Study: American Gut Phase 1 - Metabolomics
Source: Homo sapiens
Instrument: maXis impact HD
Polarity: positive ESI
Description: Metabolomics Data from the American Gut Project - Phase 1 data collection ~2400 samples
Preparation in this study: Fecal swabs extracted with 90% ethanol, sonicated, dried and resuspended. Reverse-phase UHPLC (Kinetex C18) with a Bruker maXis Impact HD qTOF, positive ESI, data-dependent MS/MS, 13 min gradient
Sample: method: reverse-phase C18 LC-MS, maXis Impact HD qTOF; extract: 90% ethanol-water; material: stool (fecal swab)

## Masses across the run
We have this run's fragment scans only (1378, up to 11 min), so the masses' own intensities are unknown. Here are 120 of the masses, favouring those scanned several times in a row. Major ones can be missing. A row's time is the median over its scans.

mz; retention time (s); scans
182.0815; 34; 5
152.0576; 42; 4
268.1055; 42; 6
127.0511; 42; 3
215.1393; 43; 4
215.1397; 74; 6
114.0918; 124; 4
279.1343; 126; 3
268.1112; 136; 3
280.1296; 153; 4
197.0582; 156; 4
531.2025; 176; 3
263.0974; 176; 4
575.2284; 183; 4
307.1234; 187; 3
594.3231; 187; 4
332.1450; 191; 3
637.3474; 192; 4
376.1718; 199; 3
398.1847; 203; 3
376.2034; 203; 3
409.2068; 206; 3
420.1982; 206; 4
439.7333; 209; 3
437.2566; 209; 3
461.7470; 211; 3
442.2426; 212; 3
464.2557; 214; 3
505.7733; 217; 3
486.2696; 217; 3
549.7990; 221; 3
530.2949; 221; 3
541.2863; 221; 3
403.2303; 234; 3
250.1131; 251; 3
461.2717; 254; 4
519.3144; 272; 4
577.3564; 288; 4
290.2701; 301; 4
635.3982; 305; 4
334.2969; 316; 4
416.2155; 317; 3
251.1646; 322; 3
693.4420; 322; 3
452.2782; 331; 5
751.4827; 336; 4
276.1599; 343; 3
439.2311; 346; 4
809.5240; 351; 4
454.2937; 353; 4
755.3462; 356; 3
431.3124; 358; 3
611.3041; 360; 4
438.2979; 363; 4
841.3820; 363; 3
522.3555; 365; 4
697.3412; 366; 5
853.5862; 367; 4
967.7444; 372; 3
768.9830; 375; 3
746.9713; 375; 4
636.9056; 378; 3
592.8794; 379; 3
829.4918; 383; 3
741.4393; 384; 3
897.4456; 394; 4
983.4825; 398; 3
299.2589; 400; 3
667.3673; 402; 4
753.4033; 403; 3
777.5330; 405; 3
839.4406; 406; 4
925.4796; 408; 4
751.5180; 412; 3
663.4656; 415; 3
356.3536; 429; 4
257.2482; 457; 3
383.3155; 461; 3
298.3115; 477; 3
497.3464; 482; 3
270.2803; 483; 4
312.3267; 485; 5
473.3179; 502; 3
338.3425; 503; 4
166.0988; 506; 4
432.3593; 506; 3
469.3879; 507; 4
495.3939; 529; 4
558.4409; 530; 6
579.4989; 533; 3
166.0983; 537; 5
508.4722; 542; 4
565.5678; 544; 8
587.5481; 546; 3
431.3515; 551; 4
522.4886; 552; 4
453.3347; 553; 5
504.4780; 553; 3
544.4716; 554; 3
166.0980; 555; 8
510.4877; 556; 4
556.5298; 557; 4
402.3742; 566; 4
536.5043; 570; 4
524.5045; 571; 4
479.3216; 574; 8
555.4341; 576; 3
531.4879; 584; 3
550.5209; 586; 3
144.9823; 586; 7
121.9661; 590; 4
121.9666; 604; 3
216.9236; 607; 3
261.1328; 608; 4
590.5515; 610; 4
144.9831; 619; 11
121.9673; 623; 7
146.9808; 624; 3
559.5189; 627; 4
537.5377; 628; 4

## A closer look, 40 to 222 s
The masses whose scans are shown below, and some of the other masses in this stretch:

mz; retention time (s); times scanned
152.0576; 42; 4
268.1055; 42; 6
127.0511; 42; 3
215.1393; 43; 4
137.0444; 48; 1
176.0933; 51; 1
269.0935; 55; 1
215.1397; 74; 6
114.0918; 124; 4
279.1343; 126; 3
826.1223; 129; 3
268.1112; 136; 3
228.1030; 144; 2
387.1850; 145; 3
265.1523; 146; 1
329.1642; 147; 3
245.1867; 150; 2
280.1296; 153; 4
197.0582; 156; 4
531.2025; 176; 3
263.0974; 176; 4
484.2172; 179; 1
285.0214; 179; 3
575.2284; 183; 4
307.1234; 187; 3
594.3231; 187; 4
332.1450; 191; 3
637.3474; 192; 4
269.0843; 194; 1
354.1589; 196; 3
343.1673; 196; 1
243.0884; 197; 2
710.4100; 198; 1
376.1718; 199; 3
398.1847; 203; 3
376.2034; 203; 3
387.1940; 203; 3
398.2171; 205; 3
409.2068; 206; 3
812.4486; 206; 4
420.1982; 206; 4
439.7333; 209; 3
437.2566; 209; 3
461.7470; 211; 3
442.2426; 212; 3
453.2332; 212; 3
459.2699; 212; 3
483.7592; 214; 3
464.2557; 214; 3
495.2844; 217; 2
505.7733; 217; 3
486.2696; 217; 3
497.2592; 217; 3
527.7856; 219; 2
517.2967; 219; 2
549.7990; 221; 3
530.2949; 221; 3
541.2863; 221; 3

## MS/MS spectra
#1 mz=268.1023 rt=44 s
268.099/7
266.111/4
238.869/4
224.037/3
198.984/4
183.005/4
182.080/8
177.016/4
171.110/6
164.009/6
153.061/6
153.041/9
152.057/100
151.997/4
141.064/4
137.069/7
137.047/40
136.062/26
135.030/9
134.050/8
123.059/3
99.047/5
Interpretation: Likely formula C10H13N5O4 ([M+H]+, ion C10H14N5O4+).
Peak assignments: 135.030 C5H3N4O+ loss of C5H11NO3 | 136.062 C5H6N5+ loss of C5H8O4 | 137.047 C7H7NO2+• | 152.057 C5H6N5O+ loss of C5H8O3 | 153.041 C5H5N4O2+ loss of C5H9NO2

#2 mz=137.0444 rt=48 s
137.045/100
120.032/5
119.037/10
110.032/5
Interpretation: Best ion formula, uncertain: C4H9O5+. May be an in-source fragment.

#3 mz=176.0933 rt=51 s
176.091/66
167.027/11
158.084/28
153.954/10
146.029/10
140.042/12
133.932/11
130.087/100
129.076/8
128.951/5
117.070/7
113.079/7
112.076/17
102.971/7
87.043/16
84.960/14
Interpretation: Mass differences fit CH2O2 to 130.087. Small ions: 130.087 C6H12NO2+, 117.070 C9H9+. No confident formula. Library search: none.

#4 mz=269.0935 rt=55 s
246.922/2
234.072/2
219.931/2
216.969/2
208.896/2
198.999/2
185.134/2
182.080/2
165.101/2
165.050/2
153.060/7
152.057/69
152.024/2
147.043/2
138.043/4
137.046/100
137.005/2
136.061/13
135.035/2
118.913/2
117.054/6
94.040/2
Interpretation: Small ions: 117.054 C5H9O3+. Formula candidates: C15H13N2O3+ 0.13. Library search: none.

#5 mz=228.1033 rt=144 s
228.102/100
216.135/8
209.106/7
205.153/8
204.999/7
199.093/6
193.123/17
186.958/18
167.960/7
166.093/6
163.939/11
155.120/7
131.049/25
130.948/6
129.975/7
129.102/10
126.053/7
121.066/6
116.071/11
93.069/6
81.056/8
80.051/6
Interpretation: Best ion formula, uncertain: C14H14NO2+. This spectrum alone may not be enough to confirm it.

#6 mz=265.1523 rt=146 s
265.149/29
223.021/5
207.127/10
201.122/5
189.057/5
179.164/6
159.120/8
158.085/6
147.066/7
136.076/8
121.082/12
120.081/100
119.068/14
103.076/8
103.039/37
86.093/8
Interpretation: Small ions: 103.039 C4H7O3+. No confident formula. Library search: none.

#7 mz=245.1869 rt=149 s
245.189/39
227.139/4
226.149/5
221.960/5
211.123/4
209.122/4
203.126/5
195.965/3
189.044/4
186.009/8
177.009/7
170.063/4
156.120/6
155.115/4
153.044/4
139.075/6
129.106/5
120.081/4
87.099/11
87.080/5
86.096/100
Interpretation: Likely formula C12H24N2O3 ([M+H]+, ion C12H25N2O3+). Class: Carboxylic acids and derivatives.
Peak assignments: 86.096 C5H12N+ loss of C7H13NO3 | 87.080 C5H11O+ loss of C7H14N2O2 | 120.081 C8H10N+

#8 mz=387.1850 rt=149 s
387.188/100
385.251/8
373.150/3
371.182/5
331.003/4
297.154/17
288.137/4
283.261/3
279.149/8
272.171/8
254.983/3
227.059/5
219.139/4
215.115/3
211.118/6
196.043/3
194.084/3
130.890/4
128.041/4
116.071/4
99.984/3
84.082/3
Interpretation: No confident formula. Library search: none.

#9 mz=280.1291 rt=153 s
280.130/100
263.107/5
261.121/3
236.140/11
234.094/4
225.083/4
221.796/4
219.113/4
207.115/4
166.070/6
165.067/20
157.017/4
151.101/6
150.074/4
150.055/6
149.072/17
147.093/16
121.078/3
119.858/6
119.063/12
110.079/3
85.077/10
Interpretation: Mass differences fit CO2 to 236.140. Small ions: 85.077 C4H9N2+. No confident formula. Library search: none.

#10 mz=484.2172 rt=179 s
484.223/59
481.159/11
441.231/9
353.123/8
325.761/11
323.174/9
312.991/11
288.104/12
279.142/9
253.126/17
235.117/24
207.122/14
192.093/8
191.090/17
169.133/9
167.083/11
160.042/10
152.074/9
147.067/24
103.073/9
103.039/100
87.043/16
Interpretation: Small ions: 103.039 C4H7O3+, 87.043 C4H7O2+. No confident formula. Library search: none.

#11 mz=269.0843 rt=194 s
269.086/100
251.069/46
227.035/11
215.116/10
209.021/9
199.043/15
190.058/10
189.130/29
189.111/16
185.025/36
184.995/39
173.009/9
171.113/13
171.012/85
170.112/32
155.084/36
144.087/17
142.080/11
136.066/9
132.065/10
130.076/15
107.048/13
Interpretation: Small ions: 132.065 C5H10NO3+. No confident formula. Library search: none.

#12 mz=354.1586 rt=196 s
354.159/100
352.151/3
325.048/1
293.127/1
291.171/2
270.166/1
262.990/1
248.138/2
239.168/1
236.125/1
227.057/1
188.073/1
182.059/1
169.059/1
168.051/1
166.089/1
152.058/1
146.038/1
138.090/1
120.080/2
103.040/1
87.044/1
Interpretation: Small ions: 103.040 C4H7O3+, 87.044 C4H7O2+. No confident formula. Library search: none.

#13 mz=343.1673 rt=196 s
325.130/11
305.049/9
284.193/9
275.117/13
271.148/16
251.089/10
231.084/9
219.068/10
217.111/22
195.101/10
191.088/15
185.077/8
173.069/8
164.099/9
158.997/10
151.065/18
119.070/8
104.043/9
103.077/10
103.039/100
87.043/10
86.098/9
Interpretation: Small ions: 119.070 C5H11O3+, 103.039 C4H7O3+. No confident formula. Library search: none.

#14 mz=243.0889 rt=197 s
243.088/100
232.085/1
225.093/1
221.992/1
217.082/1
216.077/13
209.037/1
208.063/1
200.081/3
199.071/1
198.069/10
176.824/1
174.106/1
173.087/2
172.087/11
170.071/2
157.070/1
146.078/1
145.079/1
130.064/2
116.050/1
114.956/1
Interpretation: C12H10N4O2, seen as [M+H]+. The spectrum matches lumichrome, n1c2cc(C)c(C)cc2nc2c(O)nc(O)nc12 (MSI level 2).
Peak assignments: 130.064 C9H8N+ loss of C3H3N3O2 | 170.071 C10H8N3+ loss of C2H3NO2 | 172.087 C10H10N3+ loss of C2HNO2 | 200.081 C11H10N3O+ loss of HNCO | 216.077 C11H10N3O2+ loss of HCN | 243.088 C12H11N4O2+ (precursor)

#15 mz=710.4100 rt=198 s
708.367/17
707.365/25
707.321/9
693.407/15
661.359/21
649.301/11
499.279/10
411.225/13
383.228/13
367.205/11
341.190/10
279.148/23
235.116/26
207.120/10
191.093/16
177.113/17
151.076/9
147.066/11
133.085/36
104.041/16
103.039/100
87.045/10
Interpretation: Best ion formula, uncertain: C33H56N7O10+. This spectrum alone may not be enough to confirm it.
Candidates for C33H55N7O10 [M+H]+, with the chance of each: CC(C)CC(NC(=O)C(NC(=O)C1CCCN1C(=O)C(N)CCC(=O)O)C(C)C)C(=O)NCC(=O)N1CCCC1C(=O)NC(C(=O)O)C(C)C (0.32) | something else (0.68)
Peak assignments: 87.045 C4H7O2+ | 103.039 C4H7O3+ | 133.085 C6H13O3+ | 147.066 C7H7N4+ | 151.076 C9H11O2+ | 177.113 C9H13N4+ | 191.093 C9H11N4O+ | 279.148 C18H19N2O+ | 499.279 C28H39N2O6+ | 693.407 C33H55N7O9+•

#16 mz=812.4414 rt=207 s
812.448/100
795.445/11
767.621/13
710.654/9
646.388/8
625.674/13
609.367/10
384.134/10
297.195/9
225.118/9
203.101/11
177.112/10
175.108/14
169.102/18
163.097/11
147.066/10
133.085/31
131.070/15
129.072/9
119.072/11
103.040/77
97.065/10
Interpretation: Small ions: 131.070 C6H11O3+, 103.040 C4H7O3+. No confident formula. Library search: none.

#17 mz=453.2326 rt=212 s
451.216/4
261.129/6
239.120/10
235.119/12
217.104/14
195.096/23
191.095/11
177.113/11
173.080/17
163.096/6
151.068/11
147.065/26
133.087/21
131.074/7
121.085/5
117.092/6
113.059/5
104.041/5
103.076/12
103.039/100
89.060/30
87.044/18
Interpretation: Composition C20H37O11+; not identified further.
Peak assignments: 87.044 C4H7O2+ | 89.060 C4H9O2+ | 103.039 C4H7O3+ | 103.076 C5H11O2+ | 113.059 C6H9O2+ | 147.065 C6H11O4+ | 163.096 C7H15O4+ | 173.080 C8H13O4+ | 177.113 C8H17O4+

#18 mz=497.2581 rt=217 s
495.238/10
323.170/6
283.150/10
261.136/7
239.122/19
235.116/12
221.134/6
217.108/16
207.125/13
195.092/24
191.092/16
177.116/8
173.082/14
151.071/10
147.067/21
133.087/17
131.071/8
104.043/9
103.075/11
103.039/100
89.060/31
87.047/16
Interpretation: Small ions: 133.087 C6H13O3+, 131.071 C6H11O3+, 103.039 C4H7O3+, 89.060 C4H9O2+. Commonly read as 133.087 (polyethylene glycol unit), 89.060 (polyethylene glycol unit), though other structures fit. No confident formula. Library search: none.

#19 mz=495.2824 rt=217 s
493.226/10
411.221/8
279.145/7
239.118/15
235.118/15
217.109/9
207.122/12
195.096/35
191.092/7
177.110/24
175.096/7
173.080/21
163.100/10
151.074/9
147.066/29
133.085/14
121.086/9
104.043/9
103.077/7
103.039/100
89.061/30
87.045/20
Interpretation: Small ions: 121.086 C5H13O3+, 103.039 C4H7O3+, 87.045 C4H7O2+. No confident formula. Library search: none.

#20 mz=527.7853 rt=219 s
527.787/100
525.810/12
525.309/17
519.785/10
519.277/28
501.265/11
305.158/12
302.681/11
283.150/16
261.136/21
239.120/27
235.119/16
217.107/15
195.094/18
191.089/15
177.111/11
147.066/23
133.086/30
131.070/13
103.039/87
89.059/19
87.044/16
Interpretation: Small ions: 133.086 C6H13O3+, 103.039 C4H7O3+, 89.059 C4H9O2+, 87.044 C4H7O2+. Commonly read as 133.086 (polyethylene glycol unit), 89.059 (polyethylene glycol unit), though other structures fit. No confident formula. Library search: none.

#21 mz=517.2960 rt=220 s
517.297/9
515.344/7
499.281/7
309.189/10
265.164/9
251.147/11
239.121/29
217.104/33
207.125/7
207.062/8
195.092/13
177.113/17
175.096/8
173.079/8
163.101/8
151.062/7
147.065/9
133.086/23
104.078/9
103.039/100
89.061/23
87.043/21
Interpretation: Best ion formula, uncertain: C22H41N6O8+. This spectrum alone may not be enough to confirm it.
Peak assignments: 103.039 C4H7O3+ | 133.086 C6H13O3+ | 147.065 C6H11O4+ | 151.062 C6H7N4O+ | 175.096 C8H15O4+ | 177.113 C9H13N4+ | 195.092 C13H11N2+ | 217.104 C6H13N6O3+ | 517.297 C22H41N6O8+ (precursor)

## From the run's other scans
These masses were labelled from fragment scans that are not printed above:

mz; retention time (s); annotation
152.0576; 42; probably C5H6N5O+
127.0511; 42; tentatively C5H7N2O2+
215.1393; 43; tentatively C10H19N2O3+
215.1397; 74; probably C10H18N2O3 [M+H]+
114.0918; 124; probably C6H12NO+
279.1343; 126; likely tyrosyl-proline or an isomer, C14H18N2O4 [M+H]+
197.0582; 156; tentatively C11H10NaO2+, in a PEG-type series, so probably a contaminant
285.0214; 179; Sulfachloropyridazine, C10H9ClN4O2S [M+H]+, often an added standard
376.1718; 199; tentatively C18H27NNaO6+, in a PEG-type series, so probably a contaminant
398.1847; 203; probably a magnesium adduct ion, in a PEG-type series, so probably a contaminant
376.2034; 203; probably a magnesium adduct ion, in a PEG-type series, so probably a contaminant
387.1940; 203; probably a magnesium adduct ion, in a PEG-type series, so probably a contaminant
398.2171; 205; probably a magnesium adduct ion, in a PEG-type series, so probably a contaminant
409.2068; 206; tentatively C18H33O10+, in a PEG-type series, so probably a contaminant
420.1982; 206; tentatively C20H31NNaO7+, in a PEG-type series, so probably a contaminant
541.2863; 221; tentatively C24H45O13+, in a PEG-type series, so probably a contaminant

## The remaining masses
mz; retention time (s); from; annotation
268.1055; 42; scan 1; probably C10H13N5O4 [M+H]+
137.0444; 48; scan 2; tentatively C4H9O5+
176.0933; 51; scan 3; unknown
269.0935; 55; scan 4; unknown
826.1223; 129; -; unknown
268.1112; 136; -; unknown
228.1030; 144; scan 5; tentatively C14H14NO2+
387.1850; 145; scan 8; unknown
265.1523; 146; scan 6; unknown
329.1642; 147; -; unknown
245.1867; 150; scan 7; probably C12H24N2O3 [M+H]+
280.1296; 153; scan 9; unknown
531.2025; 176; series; probably an ethoxylated polymer, one of a series with steps of C2H4O
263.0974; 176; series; probably an ethoxylated polymer, one of a series with steps of C2H4O
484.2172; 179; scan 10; unknown
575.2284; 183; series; probably an ethoxylated polymer, one of a series with steps of C2H4O
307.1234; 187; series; probably an ethoxylated polymer, one of a series with steps of C2H4O
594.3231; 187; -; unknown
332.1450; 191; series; probably an ethoxylated polymer, one of a series with steps of C2H4O
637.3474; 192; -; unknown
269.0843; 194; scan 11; unknown
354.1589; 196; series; probably an ethoxylated polymer, one of a series with steps of C2H4O
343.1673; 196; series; probably an ethoxylated polymer, one of a series with steps of C2H4O
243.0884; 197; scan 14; putatively lumichrome, C12H10N4O2 [M+H]+
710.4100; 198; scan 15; tentatively C33H56N7O10+
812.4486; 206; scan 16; unknown
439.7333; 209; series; probably an ethoxylated polymer, one of a series with steps of C2H4O
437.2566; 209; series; probably an ethoxylated polymer, one of a series with steps of C2H4O
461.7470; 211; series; probably an ethoxylated polymer, one of a series with steps of C2H4O
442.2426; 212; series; probably an ethoxylated polymer, one of a series with steps of C2H4O
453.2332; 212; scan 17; C20H37O11+, in a PEG-type series, so probably a contaminant
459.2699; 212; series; probably an ethoxylated polymer, one of a series with steps of C2H4O
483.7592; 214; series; probably an ethoxylated polymer, one of a series with steps of C2H4O
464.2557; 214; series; probably an ethoxylated polymer, one of a series with steps of C2H4O
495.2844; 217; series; probably an ethoxylated polymer, one of a series with steps of C2H4O
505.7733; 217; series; probably an ethoxylated polymer, one of a series with steps of C2H4O
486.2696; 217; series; probably an ethoxylated polymer, one of a series with steps of C2H4O
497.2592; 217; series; probably an ethoxylated polymer, one of a series with steps of C2H4O
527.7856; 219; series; probably an ethoxylated polymer, one of a series with steps of C2H4O
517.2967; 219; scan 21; tentatively C22H41N6O8+
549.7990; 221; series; probably an ethoxylated polymer, one of a series with steps of C2H4O
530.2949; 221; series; probably an ethoxylated polymer, one of a series with steps of C2H4O